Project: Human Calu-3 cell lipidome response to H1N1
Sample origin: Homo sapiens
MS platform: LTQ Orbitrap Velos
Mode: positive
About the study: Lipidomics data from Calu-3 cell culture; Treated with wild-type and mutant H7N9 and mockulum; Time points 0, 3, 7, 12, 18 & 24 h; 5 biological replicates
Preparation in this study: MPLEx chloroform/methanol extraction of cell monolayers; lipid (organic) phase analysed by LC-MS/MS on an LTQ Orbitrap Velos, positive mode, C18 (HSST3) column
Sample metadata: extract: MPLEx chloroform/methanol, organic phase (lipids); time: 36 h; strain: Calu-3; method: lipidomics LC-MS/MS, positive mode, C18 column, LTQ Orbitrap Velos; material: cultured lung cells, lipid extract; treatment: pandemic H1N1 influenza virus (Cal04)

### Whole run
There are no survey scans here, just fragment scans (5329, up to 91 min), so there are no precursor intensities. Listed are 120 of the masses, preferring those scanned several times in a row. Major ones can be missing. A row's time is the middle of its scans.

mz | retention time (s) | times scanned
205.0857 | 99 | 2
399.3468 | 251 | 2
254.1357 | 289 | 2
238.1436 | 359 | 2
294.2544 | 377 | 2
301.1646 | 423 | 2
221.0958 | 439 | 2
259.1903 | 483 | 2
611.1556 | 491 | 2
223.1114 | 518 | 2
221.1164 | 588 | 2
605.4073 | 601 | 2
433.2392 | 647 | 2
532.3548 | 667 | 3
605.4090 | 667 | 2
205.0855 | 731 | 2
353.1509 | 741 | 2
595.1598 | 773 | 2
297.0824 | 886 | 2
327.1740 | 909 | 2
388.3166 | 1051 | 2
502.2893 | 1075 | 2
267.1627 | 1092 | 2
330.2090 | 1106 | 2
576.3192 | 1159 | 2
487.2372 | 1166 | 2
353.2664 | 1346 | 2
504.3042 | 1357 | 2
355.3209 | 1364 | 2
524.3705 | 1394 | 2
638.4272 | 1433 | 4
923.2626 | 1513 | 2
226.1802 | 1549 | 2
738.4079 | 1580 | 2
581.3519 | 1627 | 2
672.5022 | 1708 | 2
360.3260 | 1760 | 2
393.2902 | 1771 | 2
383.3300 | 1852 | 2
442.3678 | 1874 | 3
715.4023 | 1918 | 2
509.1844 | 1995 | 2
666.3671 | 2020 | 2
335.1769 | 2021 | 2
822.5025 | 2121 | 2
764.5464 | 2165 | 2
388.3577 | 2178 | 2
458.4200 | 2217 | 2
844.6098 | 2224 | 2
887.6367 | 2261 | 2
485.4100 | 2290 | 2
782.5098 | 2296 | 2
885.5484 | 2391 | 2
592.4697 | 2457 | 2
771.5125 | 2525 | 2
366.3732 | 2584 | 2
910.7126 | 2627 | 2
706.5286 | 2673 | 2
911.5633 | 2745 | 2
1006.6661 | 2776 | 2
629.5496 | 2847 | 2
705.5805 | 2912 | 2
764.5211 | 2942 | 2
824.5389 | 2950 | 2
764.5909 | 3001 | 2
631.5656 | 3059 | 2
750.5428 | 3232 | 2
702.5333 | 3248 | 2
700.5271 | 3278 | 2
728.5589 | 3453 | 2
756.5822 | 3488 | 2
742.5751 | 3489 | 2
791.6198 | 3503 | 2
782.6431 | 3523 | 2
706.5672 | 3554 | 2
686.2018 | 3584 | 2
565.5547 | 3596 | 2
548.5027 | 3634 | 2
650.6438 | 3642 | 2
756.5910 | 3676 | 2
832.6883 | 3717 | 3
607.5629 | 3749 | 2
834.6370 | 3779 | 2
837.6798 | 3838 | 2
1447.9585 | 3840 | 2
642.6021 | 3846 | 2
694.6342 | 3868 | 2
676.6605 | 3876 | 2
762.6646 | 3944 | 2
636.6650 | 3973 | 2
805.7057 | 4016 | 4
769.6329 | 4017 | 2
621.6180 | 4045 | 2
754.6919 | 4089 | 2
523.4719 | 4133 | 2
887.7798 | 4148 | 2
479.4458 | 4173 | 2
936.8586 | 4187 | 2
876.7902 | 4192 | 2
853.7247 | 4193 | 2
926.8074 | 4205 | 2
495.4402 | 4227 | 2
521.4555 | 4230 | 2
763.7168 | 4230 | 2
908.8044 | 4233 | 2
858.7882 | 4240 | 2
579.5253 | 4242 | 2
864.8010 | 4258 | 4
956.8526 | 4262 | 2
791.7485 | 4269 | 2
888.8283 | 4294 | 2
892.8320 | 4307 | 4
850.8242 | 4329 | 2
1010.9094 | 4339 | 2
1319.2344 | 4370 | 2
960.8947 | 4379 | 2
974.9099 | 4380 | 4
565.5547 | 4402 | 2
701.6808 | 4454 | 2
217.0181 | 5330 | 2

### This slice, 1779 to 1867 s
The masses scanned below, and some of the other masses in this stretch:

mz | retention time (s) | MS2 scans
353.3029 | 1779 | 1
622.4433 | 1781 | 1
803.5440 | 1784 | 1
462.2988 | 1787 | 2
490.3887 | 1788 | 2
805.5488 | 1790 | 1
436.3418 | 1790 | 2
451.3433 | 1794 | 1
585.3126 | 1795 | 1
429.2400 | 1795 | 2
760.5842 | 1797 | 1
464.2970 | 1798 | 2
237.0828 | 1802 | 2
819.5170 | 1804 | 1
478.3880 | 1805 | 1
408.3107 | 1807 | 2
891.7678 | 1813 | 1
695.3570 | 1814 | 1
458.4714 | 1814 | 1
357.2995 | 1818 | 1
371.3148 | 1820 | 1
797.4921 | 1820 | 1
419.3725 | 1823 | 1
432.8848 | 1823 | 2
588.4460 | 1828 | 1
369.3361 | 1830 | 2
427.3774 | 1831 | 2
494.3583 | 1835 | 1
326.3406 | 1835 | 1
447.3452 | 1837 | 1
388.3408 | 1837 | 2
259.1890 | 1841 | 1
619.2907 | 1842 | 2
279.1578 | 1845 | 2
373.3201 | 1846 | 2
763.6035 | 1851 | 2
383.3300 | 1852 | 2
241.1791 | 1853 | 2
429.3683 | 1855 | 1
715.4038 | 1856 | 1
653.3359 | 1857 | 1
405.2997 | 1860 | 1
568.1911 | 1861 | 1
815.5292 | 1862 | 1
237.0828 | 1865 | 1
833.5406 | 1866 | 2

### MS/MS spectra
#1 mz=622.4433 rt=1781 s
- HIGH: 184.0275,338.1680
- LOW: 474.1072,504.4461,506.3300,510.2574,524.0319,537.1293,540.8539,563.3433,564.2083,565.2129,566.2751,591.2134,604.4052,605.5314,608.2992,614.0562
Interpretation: Likely the lipid PC 24:0 (C32H65NO8P, [M]+). (p = 0.79).
Peak assignments: 184.0275: C8H9O3P+•

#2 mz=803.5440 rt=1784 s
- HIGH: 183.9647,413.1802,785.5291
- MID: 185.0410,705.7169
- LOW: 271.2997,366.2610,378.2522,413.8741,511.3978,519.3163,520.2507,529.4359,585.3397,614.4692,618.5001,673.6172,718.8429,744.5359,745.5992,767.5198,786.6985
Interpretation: Tentative composition C48H76NaO8+. A better scan would help confirm this.

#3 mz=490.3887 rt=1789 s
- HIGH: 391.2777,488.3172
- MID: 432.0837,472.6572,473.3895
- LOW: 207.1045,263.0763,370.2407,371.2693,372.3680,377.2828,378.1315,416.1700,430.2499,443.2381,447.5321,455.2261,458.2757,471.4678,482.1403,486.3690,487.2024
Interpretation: Tentative composition C30H52NO4+.

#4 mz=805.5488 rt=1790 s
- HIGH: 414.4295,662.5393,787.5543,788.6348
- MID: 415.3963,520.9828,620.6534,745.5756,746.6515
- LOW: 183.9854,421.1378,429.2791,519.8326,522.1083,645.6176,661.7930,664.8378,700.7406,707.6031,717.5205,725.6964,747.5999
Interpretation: Tentative composition C45H78N2O8P+. A better scan would help confirm this.

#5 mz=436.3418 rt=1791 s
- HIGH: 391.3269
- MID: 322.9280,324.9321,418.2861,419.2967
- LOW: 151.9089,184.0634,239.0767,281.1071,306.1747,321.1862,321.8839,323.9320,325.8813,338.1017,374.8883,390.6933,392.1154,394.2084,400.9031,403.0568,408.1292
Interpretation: Tentative composition C26H46NO4+. Some main peaks are unassigned, so the spectrum may be mixed.

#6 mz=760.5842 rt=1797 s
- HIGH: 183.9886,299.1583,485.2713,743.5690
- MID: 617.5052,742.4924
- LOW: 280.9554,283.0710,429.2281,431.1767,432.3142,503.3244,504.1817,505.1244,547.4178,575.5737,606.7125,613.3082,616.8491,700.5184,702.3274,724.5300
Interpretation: Tentative composition C42H83NO8P+. A better scan would help confirm this.

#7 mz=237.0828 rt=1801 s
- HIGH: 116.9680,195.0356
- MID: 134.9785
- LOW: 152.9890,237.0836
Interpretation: Likely inorganic or metal-containing ion. (p = 0.93)

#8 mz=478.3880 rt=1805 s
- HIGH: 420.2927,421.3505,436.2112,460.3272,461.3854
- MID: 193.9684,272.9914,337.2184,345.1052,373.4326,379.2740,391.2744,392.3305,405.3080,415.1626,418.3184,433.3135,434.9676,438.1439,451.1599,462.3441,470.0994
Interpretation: Tentative composition C29H52NO4+.

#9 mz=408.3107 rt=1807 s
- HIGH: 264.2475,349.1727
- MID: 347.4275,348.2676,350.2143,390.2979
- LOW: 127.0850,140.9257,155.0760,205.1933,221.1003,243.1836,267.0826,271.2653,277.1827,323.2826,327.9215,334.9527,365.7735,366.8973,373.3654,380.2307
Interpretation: Tentative composition C24H42NO4+.

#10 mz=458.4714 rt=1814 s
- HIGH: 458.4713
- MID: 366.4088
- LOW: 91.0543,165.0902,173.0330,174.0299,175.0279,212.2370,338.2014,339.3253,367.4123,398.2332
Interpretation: Formula candidates: C32H60N+, score 0.51. Assuming C32H60N+: fragments: 366.4088 C25H52N+, 212.2370 C14H30N+, 91.0543 C7H7+.

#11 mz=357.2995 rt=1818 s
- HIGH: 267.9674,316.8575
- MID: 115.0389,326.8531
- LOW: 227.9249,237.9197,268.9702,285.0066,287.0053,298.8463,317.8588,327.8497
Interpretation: Tentative composition C21H41O4+. Some main peaks are unassigned, so the spectrum may be mixed.

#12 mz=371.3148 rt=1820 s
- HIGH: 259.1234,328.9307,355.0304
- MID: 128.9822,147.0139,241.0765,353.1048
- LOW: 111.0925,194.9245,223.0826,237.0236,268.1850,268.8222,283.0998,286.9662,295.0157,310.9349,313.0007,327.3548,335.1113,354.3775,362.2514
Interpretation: The ion is C22H43O4+. A better scan would help confirm this. Some main peaks are unassigned, so the spectrum may be mixed.

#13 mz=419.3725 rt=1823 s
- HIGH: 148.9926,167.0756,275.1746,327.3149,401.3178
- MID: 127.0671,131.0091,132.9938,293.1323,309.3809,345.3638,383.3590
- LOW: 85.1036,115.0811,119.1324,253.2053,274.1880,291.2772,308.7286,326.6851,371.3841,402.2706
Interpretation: The ion is C24H51O5+. A better scan would help confirm this. Some main peaks are unassigned, so the spectrum may be mixed.

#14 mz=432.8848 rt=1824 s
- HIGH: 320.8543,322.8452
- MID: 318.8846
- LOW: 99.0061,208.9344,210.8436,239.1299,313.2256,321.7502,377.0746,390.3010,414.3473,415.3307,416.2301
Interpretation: Likely inorganic or metal-containing ion. A better scan would help confirm this. (p = 0.78)

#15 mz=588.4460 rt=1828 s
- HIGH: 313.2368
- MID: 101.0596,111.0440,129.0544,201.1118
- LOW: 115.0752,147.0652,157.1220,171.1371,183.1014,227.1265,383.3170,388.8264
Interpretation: C32H62NO8+; most likely C32H58O8 as [M+NH4]+. No structure assigned. (p = 0.98).
Peak assignments: 313.2368: C18H33O4+; 201.1118: C10H17O4+; 157.1220: C9H17O2+; 129.0544: C6H9O3+; 111.0440: C6H7O2+; 101.0596: C5H9O2+

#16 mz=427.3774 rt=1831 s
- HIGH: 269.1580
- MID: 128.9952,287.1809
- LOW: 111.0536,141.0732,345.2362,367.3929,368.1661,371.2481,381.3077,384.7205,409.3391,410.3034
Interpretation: The ion is C26H51O4+. A better scan would help confirm this. Some main peaks are unassigned, so the spectrum may be mixed.

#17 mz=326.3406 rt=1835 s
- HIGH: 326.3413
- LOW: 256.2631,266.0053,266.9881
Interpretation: Tentative composition C21H44NO+.

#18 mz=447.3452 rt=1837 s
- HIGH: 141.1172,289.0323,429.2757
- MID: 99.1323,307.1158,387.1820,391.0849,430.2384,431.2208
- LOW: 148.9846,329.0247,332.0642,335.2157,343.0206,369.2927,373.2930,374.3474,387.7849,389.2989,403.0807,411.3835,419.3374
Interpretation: Tentative composition C28H47O4+. A better scan would help confirm this. Some main peaks are unassigned, so the spectrum may be mixed.

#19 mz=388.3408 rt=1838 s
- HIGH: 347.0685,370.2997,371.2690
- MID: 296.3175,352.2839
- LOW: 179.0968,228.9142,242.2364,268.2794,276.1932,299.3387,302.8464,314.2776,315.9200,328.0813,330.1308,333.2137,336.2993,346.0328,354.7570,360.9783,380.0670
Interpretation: Tentative composition C22H46NO4+. A better scan would help confirm this.

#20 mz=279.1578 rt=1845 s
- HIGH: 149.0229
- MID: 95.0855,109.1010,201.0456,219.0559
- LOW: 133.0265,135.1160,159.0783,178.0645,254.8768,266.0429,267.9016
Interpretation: C16H23O4+; most likely C16H22O4 as [M+H]+. No structure assigned. A better scan would help confirm this. (p = 0.89).
Peak assignments: 149.0229: C8H5O3+; 135.1160: C10H15+; 109.1010: C8H13+; 95.0855: C7H11+

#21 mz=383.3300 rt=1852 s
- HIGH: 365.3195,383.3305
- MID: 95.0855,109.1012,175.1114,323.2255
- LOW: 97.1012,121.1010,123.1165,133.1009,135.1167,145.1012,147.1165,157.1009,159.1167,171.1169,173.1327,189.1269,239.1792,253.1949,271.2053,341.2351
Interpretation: The ion is C27H43O+. (p = 1.00). Class: Steroids and steroid derivatives.
Peak assignments: 383.3305: C27H43O+ (precursor); 365.3195: C27H41+; 271.2053: C19H27O+; 253.1949: C19H25+; 239.1792: C18H23+; 189.1269: C13H17O+; 175.1114: C12H15O+; 173.1327: C13H17+; 171.1169: C13H15+; 159.1167: C12H15+; 157.1009: C12H13+; 147.1165: C11H15+; 145.1012: C11H13+; 135.1167: C10H15+; 133.1009: C10H13+; 123.1165: C9H15+; 121.1010: C9H13+; 109.1012: C8H13+; 97.1012: C7H13+; 95.0855: C7H11+

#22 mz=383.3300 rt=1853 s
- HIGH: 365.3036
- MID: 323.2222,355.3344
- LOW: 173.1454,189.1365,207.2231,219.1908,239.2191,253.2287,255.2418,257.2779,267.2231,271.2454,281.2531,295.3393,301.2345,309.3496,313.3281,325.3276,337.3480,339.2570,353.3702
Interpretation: The ion is C27H43O+. A better scan would help confirm this. Some main peaks are unassigned, so the spectrum may be mixed.

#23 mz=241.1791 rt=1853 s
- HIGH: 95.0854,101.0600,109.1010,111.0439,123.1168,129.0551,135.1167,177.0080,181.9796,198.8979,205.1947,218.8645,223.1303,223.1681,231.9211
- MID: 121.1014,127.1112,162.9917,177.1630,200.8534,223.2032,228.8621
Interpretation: Tentative composition C14H25O3+. A better scan would help confirm this.

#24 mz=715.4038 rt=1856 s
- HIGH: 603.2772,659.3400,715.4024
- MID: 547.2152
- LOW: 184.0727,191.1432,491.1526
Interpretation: Formula candidates: C40H59O11+, score 0.60; C33H64O14P+, score 0.15. If right, neutral C40H58O11, [M+H]+. Assuming C40H59O11+: fragment formulas: 659.3400 C36H51O11+, 603.2772 C32H43O11+, 547.2152 C28H35O11+. Precursor loses C4H8 to 659.3400.

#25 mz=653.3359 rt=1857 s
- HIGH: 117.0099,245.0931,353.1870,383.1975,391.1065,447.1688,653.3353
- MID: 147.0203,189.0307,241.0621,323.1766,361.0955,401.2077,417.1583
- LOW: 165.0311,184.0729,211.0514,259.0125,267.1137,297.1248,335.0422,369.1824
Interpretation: Tentative composition C34H55O8P2+. (p = 0.57).
Peak assignments: 653.3353: C34H55O8P2+ (precursor); 447.1688: C20H33O7P2+; 417.1583: C19H31O6P2+; 391.1065: C16H25O7P2+; 383.1975: C20H32O5P+; 369.1824: C19H30O5P+; 361.0955: C15H23O6P2+; 353.1870: C19H30O4P+; 323.1766: C18H28O3P+; 297.1248: C15H22O4P+; 267.1137: C14H20O3P+; 259.0125: C6H13O7P2+; 245.0931: C11H18O4P+; 241.0621: C11H14O4P+; 211.0514: C10H12O3P+; 189.0307: C7H10O4P+; 165.0311: C5H10O4P+; 147.0203: C5H8O3P+

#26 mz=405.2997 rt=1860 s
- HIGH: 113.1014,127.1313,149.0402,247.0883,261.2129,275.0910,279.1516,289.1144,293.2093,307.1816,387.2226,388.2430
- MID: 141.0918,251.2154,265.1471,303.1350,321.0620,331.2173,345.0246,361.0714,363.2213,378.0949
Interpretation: The ion is C25H41O4+. A better scan would help confirm this. Some main peaks are unassigned, so the spectrum may be mixed.

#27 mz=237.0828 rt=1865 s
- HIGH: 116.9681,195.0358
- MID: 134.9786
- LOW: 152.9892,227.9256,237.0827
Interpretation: Likely inorganic or metal-containing ion. (p = 0.93)

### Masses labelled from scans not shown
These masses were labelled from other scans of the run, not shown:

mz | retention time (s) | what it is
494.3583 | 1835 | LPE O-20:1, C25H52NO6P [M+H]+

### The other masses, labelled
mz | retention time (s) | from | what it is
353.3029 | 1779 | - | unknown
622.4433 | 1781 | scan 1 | likely PC 24:0, C32H65NO8P [M]+
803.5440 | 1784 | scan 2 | tentatively C48H76NaO8+
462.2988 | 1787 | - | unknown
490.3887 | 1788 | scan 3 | tentatively C30H52NO4+
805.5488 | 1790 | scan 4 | tentatively C45H78N2O8P+
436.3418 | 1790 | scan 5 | tentatively C26H46NO4+ (the spectrum may be mixed)
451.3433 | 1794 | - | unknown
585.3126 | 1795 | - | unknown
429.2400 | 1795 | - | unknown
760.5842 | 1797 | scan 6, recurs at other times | tentatively C42H83NO8P+ (perhaps background, or a peak's tail)
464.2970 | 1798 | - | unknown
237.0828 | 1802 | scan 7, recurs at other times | probably an inorganic or metal-containing ion (perhaps background, or a peak's tail)
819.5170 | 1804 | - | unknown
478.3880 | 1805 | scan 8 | tentatively C29H52NO4+
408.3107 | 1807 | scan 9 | tentatively C24H42NO4+
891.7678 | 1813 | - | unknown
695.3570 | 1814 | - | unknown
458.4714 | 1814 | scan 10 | unknown
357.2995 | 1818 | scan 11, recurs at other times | tentatively C21H41O4+ (the spectrum may be mixed) (perhaps background, or a peak's tail)
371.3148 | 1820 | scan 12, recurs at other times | probably C22H43O4+ (the spectrum may be mixed) (perhaps background, or a peak's tail)
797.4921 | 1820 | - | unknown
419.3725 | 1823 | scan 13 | probably C24H51O5+ (the spectrum may be mixed)
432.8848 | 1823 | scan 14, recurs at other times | probably an inorganic or metal-containing ion (perhaps background, or a peak's tail)
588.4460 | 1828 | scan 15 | probably C32H58O8 [M+NH4]+
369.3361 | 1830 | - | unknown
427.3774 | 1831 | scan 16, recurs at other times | probably C26H51O4+ (the spectrum may be mixed) (perhaps background, or a peak's tail)
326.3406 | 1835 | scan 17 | tentatively C21H44NO+
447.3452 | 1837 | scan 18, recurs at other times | tentatively C28H47O4+ (the spectrum may be mixed) (perhaps background, or a peak's tail)
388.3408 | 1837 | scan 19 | tentatively C22H46NO4+
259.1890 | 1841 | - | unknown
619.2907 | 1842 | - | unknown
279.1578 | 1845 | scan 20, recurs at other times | probably C16H22O4 [M+H]+ (perhaps background, or a peak's tail)
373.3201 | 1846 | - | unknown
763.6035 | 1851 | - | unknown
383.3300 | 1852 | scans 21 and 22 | C27H43O+
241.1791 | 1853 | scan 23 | tentatively C14H25O3+
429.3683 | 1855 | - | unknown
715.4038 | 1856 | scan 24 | unknown
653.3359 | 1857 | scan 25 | tentatively C34H55O8P2+
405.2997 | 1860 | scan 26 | probably C25H41O4+ (the spectrum may be mixed)
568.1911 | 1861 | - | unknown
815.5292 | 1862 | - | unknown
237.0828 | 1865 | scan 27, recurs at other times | probably an inorganic or metal-containing ion (perhaps background, or a peak's tail)
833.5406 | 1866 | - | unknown